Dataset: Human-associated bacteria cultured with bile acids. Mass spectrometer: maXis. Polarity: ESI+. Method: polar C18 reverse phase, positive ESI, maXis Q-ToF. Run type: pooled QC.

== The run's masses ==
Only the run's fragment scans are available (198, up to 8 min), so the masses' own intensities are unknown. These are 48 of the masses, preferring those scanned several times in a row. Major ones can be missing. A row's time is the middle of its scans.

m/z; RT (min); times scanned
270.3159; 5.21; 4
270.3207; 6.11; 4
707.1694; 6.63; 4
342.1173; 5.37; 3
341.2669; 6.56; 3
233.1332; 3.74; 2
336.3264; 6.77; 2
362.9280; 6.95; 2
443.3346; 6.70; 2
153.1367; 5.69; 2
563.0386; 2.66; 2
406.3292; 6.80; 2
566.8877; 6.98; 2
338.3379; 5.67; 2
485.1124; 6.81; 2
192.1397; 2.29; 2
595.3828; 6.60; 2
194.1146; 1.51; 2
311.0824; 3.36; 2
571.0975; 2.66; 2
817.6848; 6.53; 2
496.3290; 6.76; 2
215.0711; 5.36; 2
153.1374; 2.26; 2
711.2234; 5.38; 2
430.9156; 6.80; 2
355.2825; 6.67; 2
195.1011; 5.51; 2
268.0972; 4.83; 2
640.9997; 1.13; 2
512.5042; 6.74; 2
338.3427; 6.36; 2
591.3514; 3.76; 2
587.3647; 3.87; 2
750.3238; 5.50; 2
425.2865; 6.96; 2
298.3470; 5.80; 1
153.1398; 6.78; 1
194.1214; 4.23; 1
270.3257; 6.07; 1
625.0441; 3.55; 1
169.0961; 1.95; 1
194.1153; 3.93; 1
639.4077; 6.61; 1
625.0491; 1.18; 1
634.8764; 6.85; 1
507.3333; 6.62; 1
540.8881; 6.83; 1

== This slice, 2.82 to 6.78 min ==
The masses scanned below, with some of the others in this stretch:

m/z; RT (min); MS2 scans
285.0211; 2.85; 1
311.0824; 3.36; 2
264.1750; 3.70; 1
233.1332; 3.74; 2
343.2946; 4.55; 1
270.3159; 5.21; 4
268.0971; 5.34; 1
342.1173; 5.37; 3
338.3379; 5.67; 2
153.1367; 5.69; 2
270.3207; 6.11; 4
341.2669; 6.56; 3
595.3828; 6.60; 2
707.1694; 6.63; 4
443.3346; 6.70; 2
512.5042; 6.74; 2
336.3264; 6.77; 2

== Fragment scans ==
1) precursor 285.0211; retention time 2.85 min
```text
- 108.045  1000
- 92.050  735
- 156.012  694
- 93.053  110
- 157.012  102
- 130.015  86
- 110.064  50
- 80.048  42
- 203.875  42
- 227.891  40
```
C10H9ClN4O2S, seen as [M+H]+. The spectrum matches Sulfachloropyridazine, Nc1ccc(S(=O)(=O)Nc2ccc(Cl)nn2)cc1 (MSI level 2). Belongs to Benzenoids / Benzene and substituted derivatives.
Peaks:
156.012 C6H6NO2S+ (piece *S(=O)(=O)c1ccc(N)cc1)
108.045 C6H6NO+ loss of C4H4ClN3OS
92.050 C6H6N+ (piece *c1ccc(N)cc1)

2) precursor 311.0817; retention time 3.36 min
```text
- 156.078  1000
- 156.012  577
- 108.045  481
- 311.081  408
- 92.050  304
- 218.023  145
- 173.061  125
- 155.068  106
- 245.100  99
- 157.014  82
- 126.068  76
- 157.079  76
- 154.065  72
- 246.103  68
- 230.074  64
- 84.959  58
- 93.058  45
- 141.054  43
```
Level 3: C12H14N4O4S | [M+H]+ | Sulfadimethoxine or isomer | COc1cc(NS(=O)(=O)c2ccc(N)cc2)nc(OC)n1 The spectrum does not separate it from Sulfadoxine (COc1ncnc(NS(=O)(=O)c2ccc(N)cc2)c1OC). Belongs to Benzenoids / Benzene and substituted derivatives.
Peaks:
311.081 precursor
218.023 C6H8N3O4S+ loss of C6H7N
156.078 C6H10N3O2+ loss of C6H5NO2S
156.012 C6H6NO2S+ loss of C6H9N3O2
141.054 C7H9O3+ loss of C5H6N4OS
108.045 C6H6NO+
92.050 C6H6N+

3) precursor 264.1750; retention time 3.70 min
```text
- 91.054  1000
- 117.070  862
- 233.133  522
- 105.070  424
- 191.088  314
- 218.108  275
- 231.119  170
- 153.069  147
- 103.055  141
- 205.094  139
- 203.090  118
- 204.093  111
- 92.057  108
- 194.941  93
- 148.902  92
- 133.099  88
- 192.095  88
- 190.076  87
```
Ion formula C19H22N+; adduct and structure open. Likely class: Dibenzocycloheptenes.
Peaks:
233.133 C18H17+ loss of CH5N
218.108 C17H14+•
204.093 C16H12+•
153.069 C12H9+ loss of C7H13N
117.070 C9H9+ loss of C10H13N
105.070 C8H9+ loss of C11H13N
91.054 C7H7+ loss of C12H15N

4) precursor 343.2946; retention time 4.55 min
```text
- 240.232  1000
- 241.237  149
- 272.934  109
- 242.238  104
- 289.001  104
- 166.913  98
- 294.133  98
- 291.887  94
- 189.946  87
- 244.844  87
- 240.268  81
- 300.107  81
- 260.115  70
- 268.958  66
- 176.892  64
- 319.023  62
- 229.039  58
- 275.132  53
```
Ion formula C19H39N2O3+; adduct and structure open. Likely class: Carboxylic acids and derivatives.
Peaks:
240.268 C16H34N+ loss of C3H5NO3
240.232 C15H30NO+ loss of C4H9NO2

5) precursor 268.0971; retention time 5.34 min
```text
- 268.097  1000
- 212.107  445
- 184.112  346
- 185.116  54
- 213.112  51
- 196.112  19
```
Ion formula C16H14NO3+; adduct and structure open. Likely class: Coumarins and derivatives.
Peaks:
268.097 precursor
212.107 C14H14NO+ loss of C2O2
196.112 C14H14N+ loss of C2O3
184.112 C13H14N+ loss of C3O3

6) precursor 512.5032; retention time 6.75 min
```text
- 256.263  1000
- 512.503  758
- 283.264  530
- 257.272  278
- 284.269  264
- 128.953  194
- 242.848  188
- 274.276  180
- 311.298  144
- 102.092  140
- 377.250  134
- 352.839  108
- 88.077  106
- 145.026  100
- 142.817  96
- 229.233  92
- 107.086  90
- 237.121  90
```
Ion formula C32H66NO3+; adduct and structure open.
Peaks:
512.503 precursor
283.264 C18H35O2+
256.263 C16H34NO+
107.086 C8H11+
102.092 C5H12NO+

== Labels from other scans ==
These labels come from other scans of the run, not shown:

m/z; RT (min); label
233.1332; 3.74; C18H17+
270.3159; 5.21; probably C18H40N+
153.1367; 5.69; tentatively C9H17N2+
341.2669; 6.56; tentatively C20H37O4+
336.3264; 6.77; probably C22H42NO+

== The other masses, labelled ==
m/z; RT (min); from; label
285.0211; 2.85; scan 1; putatively Sulfachloropyridazine, C10H9ClN4O2S [M+H]+, often an added standard
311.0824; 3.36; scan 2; tentatively Sulfadimethoxine or an isomer, C12H14N4O4S [M+H]+, often an added standard
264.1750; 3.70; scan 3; C19H22N+
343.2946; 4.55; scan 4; C19H39N2O3+
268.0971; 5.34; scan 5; C16H14NO3+
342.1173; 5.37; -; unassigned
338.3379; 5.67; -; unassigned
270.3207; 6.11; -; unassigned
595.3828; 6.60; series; likely a PEG-type polymer or detergent, in a series 44.026 Da apart in neutral mass
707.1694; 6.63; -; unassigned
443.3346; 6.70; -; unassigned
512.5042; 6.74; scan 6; C32H66NO3+